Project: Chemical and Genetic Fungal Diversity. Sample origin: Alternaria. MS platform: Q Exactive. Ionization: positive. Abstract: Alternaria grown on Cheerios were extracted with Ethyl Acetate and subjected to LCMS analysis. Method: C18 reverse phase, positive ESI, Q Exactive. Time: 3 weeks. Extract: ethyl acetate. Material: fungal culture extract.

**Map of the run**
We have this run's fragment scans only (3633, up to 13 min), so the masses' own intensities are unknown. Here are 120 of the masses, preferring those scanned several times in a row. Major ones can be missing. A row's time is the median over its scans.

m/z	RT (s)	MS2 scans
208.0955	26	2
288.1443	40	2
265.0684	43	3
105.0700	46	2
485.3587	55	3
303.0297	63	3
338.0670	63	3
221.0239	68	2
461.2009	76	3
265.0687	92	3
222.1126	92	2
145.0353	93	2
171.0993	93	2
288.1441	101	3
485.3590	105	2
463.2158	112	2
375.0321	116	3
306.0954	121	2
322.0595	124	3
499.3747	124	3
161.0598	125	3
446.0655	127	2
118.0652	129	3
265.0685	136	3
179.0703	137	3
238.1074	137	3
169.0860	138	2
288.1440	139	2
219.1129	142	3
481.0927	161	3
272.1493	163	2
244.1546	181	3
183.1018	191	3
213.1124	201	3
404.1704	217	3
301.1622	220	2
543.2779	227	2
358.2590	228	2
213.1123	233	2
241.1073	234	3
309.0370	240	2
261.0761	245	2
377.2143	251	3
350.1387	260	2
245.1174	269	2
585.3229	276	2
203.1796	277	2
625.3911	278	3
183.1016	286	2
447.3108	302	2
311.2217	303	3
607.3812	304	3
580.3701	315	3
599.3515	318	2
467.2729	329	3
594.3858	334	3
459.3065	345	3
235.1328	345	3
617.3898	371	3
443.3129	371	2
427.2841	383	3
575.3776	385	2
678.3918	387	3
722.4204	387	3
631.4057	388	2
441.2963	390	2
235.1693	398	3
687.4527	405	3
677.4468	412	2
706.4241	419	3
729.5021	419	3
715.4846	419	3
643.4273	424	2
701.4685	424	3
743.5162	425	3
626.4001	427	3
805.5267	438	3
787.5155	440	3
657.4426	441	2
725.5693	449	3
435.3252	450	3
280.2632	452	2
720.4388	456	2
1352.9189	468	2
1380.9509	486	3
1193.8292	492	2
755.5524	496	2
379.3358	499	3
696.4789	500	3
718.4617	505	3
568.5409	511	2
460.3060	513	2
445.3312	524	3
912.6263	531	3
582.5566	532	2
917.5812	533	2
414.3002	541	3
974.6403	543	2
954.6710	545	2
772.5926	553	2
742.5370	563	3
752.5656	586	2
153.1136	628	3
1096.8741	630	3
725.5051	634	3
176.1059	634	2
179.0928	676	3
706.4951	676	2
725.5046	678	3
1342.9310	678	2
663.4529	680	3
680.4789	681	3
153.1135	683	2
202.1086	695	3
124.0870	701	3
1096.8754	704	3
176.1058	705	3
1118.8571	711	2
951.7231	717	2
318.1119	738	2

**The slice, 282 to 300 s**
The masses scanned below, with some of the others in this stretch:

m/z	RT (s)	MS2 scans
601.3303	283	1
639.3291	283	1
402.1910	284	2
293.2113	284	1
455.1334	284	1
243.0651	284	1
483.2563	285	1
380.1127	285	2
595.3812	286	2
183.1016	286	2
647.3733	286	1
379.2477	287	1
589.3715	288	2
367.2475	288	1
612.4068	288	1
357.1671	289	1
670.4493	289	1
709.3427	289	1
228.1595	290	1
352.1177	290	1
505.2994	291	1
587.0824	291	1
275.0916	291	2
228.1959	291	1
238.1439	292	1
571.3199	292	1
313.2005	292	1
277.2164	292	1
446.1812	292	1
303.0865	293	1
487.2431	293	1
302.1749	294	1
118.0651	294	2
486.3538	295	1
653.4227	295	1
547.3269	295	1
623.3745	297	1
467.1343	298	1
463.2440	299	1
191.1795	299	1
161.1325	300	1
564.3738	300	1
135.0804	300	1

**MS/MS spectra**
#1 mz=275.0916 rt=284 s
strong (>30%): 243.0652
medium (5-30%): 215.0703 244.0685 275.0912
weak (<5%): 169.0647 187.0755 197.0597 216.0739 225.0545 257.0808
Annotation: The ion is C15H15O5+. (p = 1.00).
Peak assignments: 275.0912 = C15H15O5+ (precursor); 243.0652 = C14H11O4+ (CH4O lost); 215.0703 = C13H11O3+ (C2H4O2 lost)

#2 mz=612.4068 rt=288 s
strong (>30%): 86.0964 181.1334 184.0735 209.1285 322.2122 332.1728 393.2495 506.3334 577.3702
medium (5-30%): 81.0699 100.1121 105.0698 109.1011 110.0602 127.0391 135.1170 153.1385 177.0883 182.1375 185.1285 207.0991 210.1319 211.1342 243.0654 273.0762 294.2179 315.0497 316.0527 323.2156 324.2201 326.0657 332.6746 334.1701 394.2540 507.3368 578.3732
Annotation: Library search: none. No confident formula. Precursor loses H2O + NH3 to 577.3702. By mass alone: 153.1385 C9H17N2+, 135.1170 C10H15+, 127.0391 C6H7O3+, 110.0602 C6H8NO+, 109.1011 C8H13+, 105.0698 C8H9+, 100.1121 C6H14N+, 86.0964 C5H12N+, 81.0699 C6H9+.

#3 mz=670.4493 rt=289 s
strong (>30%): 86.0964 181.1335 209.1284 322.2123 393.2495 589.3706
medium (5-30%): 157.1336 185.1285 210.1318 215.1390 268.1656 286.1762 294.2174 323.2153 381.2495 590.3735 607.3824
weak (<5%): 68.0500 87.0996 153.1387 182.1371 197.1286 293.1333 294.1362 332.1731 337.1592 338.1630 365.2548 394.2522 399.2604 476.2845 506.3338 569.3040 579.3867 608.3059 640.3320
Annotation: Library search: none. No confident formula. By mass alone: 157.1336 C8H17N2O+, 86.0964 C5H12N+. Possible markers: 86.0964 (leucine or isoleucine immonium).

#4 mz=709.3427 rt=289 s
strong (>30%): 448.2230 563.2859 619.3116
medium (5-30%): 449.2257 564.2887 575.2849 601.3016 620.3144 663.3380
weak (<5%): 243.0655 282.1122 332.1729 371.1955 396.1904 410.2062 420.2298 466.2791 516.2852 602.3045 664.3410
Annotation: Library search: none. No confident formula. Precursor loses CH2O2 to 663.3380, C6H10O4 to 563.2859.

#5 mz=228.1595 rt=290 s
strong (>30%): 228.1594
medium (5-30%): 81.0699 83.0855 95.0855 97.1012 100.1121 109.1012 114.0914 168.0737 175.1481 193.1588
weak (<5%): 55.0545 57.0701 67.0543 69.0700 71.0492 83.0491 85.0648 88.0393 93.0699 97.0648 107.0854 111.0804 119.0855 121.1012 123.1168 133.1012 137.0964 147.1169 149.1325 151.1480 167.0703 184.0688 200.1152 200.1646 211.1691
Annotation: C12H22NO3+; most likely C12H21NO3 as [M+H]+. No structure assigned. (p = 0.74).
Peak assignments: 228.1594 = C12H22NO3+ (precursor); 200.1646 = C11H22NO2+ (CO lost); 151.1480 = C11H19+ (CH3NO3 lost); 149.1325 = C11H17+ (CH5NO3 lost); 147.1169 = C11H15+; 137.0964 = C9H13O+ (C3H9NO2 lost); 133.1012 = C10H13+; 123.1168 = C9H15+; 121.1012 = C9H13+; 119.0855 = C9H11+; 114.0914 = C6H12NO+; 111.0804 = C7H11O+; 109.1012 = C8H13+; 107.0854 = C8H11+; 100.1121 = C6H14N+; 97.1012 = C7H13+; 97.0648 = C6H9O+; 95.0855 = C7H11+; 93.0699 = C7H9+; 88.0393 = C3H6NO2+; 85.0648 = C5H9O+; 83.0855 = C6H11+; 83.0491 = C5H7O+; 81.0699 = C6H9+; 71.0492 = C4H7O+; 69.0700 = C5H9+; 67.0543 = C5H7+; 57.0701 = C4H9+; 55.0545 = C4H7+

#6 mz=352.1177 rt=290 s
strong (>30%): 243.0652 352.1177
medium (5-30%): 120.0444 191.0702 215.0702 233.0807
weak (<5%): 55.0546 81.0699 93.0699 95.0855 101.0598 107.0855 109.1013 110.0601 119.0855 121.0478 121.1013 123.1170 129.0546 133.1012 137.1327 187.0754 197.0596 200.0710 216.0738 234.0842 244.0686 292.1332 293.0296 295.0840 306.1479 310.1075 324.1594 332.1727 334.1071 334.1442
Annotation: C20H18NO5+; most likely C20H17NO5 as [M+H]+. No structure assigned. (p = 0.78).
Peak assignments: 352.1177 = C20H18NO5+ (precursor); 334.1071 = C20H16NO4+ (H2O lost); 243.0652 = C14H11O4+; 233.0807 = C13H13O4+; 215.0702 = C13H11O3+; 191.0702 = C11H11O3+; 120.0444 = C7H6NO+; 110.0601 = C6H8NO+; 101.0598 = C5H9O2+; 81.0699 = C6H9+

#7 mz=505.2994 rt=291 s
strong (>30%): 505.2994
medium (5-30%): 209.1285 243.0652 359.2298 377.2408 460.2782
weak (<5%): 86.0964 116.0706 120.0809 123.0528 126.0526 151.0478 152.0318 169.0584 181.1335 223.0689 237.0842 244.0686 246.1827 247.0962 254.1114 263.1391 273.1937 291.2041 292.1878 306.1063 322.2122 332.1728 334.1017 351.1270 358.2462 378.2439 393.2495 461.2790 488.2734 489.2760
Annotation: C24H42N4NaO6+; most likely C24H42N4O6 as [M+Na]+. No structure assigned. (p = 0.85).
Peak assignments: 505.2994 = C24H42N4NaO6+ (precursor); 488.2734 = C24H39N3NaO6+ (NH3 lost); 460.2782 = C23H39N3NaO5+ (CH3NO lost); 358.2462 = C19H33N3NaO2+; 351.1270 = C13H20N4NaO6+; 322.2122 = C17H28N3O3+; 273.1937 = C15H26N2NaO+; 263.1391 = C14H19N2O3+; 246.1827 = C14H25NNaO+; 209.1285 = C11H17N2O2+; 181.1335 = C10H17N2O+; 169.0584 = C5H10N2NaO3+; 152.0318 = C5H7NNaO3+; 151.0478 = C5H8N2NaO2+; 126.0526 = C4H9NNaO2+; 123.0528 = C4H8N2NaO+; 116.0706 = C5H10NO2+; 86.0964 = C5H12N+

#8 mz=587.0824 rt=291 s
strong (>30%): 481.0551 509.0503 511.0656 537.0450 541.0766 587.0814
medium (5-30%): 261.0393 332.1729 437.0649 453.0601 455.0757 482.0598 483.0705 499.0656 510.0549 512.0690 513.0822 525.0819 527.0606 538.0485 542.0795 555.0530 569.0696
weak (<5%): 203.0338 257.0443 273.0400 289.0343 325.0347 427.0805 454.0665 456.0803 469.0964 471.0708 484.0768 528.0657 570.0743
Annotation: C30H19O13+; most likely C30H18O13 as [M+H]+. No structure assigned. (p = 0.85).
Peak assignments: 587.0814 = C30H19O13+ (precursor); 569.0696 = C30H17O12+ (H2O lost); 541.0766 = C29H17O11+ (CH2O2 lost); 527.0606 = C28H15O11+ (C2H4O2 lost); 525.0819 = C29H17O10+ (CH2O3 lost); 513.0822 = C28H17O10+ (C2H2O3 lost); 511.0656 = C28H15O10+ (C2H4O3 lost); 499.0656 = C27H15O10+ (C3H4O3 lost); 483.0705 = C27H15O9+; 471.0708 = C26H15O9+; 455.0757 = C26H15O8+; 261.0393 = C13H9O6+

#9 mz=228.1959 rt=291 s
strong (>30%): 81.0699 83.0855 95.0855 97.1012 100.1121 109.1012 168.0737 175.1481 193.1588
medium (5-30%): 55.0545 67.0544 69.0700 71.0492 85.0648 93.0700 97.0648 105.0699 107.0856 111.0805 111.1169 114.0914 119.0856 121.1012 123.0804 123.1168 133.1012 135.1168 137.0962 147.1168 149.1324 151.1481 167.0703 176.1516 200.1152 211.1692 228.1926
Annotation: The ion is C13H26NO2+. (p = 1.00). Likely class: Fatty Acyls.
Peak assignments: 211.1692 = C13H23O2+ (NH3 lost); 193.1588 = C13H21O+ (H2O + NH3 lost); 175.1481 = C13H19+ (2 H2O + NH3 lost); 151.1481 = C11H19+ (C2H7NO2 lost); 149.1324 = C11H17+; 147.1168 = C11H15+; 135.1168 = C10H15+; 133.1012 = C10H13+; 123.1168 = C9H15+; 123.0804 = C8H11O+; 121.1012 = C9H13+; 119.0856 = C9H11+; 114.0914 = C6H12NO+; 111.1169 = C8H15+; 111.0805 = C7H11O+; 109.1012 = C8H13+; 107.0856 = C8H11+; 105.0699 = C8H9+; 100.1121 = C6H14N+; 97.1012 = C7H13+; 97.0648 = C6H9O+; 95.0855 = C7H11+; 93.0700 = C7H9+; 85.0648 = C5H9O+; 83.0855 = C6H11+; 81.0699 = C6H9+; 71.0492 = C4H7O+; 69.0700 = C5H9+; 67.0544 = C5H7+; 55.0545 = C4H7+

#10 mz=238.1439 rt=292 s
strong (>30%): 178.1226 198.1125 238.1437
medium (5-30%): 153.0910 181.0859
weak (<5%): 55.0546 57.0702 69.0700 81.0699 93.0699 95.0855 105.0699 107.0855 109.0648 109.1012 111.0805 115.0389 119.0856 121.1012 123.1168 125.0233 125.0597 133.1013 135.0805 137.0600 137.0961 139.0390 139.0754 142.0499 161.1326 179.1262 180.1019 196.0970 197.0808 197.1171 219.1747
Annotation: The ion is C13H20NO3+. (p = 1.00).
Peak assignments: 238.1437 = C13H20NO3+ (precursor); 198.1125 = C10H16NO3+ (C3H4 lost); 197.1171 = C11H17O3+ (C2H3N lost); 181.0859 = C10H13O3+ (C3H7N lost); 178.1226 = C11H16NO+ (C2H4O2 lost); 153.0910 = C9H13O2+ (C4H7NO lost); 142.0499 = C6H8NO3+ (C7H12 lost); 125.0233 = C6H5O3+

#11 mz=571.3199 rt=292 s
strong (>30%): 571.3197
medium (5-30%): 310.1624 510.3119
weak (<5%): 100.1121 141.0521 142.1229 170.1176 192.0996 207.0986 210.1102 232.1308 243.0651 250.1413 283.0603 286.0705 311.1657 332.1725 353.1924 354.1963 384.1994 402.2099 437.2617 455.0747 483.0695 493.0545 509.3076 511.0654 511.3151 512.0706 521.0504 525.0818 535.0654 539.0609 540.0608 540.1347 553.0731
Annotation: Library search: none. No confident formula. By mass alone: 170.1176 C9H16NO2+, 142.1229 C8H16NO+, 100.1121 C6H14N+.

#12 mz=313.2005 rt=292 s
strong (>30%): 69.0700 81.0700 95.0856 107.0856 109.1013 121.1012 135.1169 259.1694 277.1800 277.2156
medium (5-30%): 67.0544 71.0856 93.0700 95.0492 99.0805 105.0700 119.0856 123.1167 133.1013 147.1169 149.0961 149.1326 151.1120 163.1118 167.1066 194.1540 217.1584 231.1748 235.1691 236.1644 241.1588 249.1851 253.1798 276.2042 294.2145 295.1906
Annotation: C17H29O5+; most likely C17H28O5 as [M+H]+. No structure assigned. (p = 0.71).
Peak assignments: 295.1906 = C17H27O4+ (H2O lost); 277.1800 = C17H25O3+ (2 H2O lost); 259.1694 = C17H23O2+ (3 H2O lost); 253.1798 = C15H25O3+ (C2H4O2 lost); 249.1851 = C16H25O2+ (CH2O2 + H2O lost); 241.1588 = C17H21O+; 235.1691 = C15H23O2+ (C2H6O3 lost); 231.1748 = C16H23O+; 217.1584 = C15H21O+; 167.1066 = C10H15O2+; 163.1118 = C11H15O+; 151.1120 = C10H15O+; 149.1326 = C11H17+; 149.0961 = C10H13O+; 147.1169 = C11H15+; 135.1169 = C10H15+; 133.1013 = C10H13+; 123.1167 = C9H15+; 121.1012 = C9H13+; 119.0856 = C9H11+; 109.1013 = C8H13+; 107.0856 = C8H11+; 105.0700 = C8H9+; 99.0805 = C6H11O+; 95.0856 = C7H11+; 95.0492 = C6H7O+; 93.0700 = C7H9+; 81.0700 = C6H9+; 71.0856 = C5H11+; 69.0700 = C5H9+; 67.0544 = C5H7+

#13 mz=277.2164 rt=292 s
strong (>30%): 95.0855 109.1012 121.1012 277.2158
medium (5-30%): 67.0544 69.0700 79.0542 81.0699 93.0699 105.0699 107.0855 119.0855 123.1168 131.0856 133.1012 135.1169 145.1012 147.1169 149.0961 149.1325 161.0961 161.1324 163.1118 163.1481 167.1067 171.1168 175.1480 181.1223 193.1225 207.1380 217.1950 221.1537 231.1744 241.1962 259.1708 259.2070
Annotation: The ion is C18H29O2+. (p = 1.00).
Peak assignments: 277.2158 = C18H29O2+ (precursor); 241.1962 = C18H25+ (2 H2O lost); 231.1744 = C16H23O+ (C2H6O lost); 221.1537 = C14H21O2+ (C4H8 lost); 217.1950 = C16H25+ (C2H4O2 lost); 207.1380 = C13H19O2+ (C5H10 lost); 193.1225 = C12H17O2+ (C6H12 lost); 181.1223 = C11H17O2+ (C7H12 lost); 175.1480 = C13H19+; 167.1067 = C10H15O2+; 163.1481 = C12H19+; 163.1118 = C11H15O+; 161.1324 = C12H17+; 161.0961 = C11H13O+; 149.1325 = C11H17+; 149.0961 = C10H13O+; 147.1169 = C11H15+; 145.1012 = C11H13+; 135.1169 = C10H15+; 133.1012 = C10H13+; 131.0856 = C10H11+; 123.1168 = C9H15+; 121.1012 = C9H13+; 119.0855 = C9H11+; 109.1012 = C8H13+; 107.0855 = C8H11+; 105.0699 = C8H9+; 95.0855 = C7H11+; 93.0699 = C7H9+; 81.0699 = C6H9+; 79.0542 = C6H7+; 69.0700 = C5H9+; 67.0544 = C5H7+

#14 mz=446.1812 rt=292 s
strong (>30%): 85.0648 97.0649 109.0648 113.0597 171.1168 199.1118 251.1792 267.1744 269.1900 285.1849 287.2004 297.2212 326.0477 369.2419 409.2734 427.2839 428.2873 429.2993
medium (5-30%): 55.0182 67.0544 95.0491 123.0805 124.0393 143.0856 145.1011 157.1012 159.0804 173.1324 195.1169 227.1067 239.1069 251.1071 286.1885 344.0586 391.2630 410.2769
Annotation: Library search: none. No confident formula. By mass alone: 173.1324 C13H17+, 171.1168 C13H15+, 157.1012 C12H13+, 145.1011 C11H13+, 143.0856 C11H11+, 124.0393 C6H6NO2+, 123.0805 C8H11O+, 113.0597 C6H9O2+, 109.0648 C7H9O+, 97.0649 C6H9O+, 95.0491 C6H7O+, 85.0648 C5H9O+, 67.0544 C5H7+, 55.0182 C3H3O+.

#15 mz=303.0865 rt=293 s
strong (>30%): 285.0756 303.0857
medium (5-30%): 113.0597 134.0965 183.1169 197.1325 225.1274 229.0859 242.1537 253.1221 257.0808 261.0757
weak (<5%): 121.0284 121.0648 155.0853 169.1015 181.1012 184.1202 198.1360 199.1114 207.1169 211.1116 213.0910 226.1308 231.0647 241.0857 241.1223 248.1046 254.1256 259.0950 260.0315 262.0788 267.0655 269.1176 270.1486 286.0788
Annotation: The ion is C16H15O6+. (p = 0.99).
Peak assignments: 303.0857 = C16H15O6+ (precursor); 285.0756 = C16H13O5+ (H2O lost); 267.0655 = C16H11O4+ (2 H2O lost); 261.0757 = C14H13O5+ (C2H2O lost); 257.0808 = C15H13O4+ (CH2O2 lost); 241.0857 = C15H13O3+ (CH2O3 lost); 231.0647 = C13H11O4+ (C3H4O2 lost); 229.0859 = C14H13O3+ (C2H2O3 lost); 213.0910 = C14H13O2+ (C2H2O4 lost); 181.1012 = C14H13+; 169.1015 = C13H13+; 155.0853 = C12H11+; 121.0648 = C8H9O+; 121.0284 = C7H5O2+; 113.0597 = C6H9O2+

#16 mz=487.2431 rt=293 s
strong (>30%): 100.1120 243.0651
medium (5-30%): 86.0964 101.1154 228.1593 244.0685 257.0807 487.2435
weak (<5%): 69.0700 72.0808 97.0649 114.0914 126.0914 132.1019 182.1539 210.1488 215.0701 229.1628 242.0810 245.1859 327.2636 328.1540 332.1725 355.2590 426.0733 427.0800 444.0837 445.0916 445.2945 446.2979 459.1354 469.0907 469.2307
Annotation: Ion formula probably C26H35N2O7+. (p = 0.66).
Peak assignments: 487.2435 = C26H35N2O7+ (precursor); 257.0807 = C15H13O4+; 243.0651 = C14H11O4+; 228.1593 = C12H22NO3+; 100.1120 = C6H14N+; 86.0964 = C5H12N+

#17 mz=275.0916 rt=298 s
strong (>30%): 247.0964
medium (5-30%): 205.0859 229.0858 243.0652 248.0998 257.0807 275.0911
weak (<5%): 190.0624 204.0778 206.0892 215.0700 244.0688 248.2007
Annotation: C15H15O5+; most likely C15H14O5 as [M+H]+. No structure assigned. (p = 0.90).
Peak assignments: 275.0911 = C15H15O5+ (precursor); 257.0807 = C15H13O4+ (H2O lost); 247.0964 = C14H15O4+ (CO lost); 243.0652 = C14H11O4+ (CH4O lost); 229.0858 = C14H13O3+ (CH2O2 lost); 215.0700 = C13H11O3+ (C2H4O2 lost); 205.0859 = C12H13O3+ (C3H2O2 lost)
Ranked candidates for C15H14O5 [M+H]+: COc1cc(O)c2c(O)c(C=O)c(CC(C)=O)cc2c1: 0.10; not listed: 0.90

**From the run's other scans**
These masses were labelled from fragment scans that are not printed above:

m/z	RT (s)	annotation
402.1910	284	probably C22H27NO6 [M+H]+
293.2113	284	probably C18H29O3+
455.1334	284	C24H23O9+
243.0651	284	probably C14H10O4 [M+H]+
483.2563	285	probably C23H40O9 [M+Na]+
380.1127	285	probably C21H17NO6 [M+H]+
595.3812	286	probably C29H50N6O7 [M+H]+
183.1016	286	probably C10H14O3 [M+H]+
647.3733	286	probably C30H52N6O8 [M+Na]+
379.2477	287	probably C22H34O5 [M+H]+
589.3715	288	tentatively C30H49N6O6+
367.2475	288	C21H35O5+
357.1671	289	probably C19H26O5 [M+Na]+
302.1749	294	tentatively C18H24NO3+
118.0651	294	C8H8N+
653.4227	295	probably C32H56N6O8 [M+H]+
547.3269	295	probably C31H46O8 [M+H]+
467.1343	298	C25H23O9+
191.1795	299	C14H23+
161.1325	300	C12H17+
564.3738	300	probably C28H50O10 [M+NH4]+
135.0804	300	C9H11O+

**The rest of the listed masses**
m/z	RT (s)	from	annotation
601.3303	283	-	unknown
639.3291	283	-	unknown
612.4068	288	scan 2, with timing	probably [M+NH4]+ of the molecule that gives 595.3812 (C29H50N6O7)
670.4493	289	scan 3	unknown
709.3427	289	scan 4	unknown
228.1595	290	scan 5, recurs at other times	probably C12H21NO3 [M+H]+ (perhaps background, or a peak's tail)
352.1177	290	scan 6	probably C20H17NO5 [M+H]+
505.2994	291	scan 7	probably C24H42N4O6 [M+Na]+
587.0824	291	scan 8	probably C30H18O13 [M+H]+
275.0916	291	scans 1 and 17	probably C15H14O5 [M+H]+
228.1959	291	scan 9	C13H26NO2+
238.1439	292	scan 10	C13H20NO3+
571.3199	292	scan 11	unknown
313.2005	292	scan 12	probably C17H28O5 [M+H]+
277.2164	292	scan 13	C18H29O2+
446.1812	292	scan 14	unknown
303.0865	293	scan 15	C16H15O6+
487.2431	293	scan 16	tentatively C26H35N2O7+
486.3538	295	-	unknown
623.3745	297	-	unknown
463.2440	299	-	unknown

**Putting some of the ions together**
- At 286 s, 2 masses probably come from one molecule, C29H50N6O7: 595.3812 [M+H]+ and 612.4068 [M+NH4]+.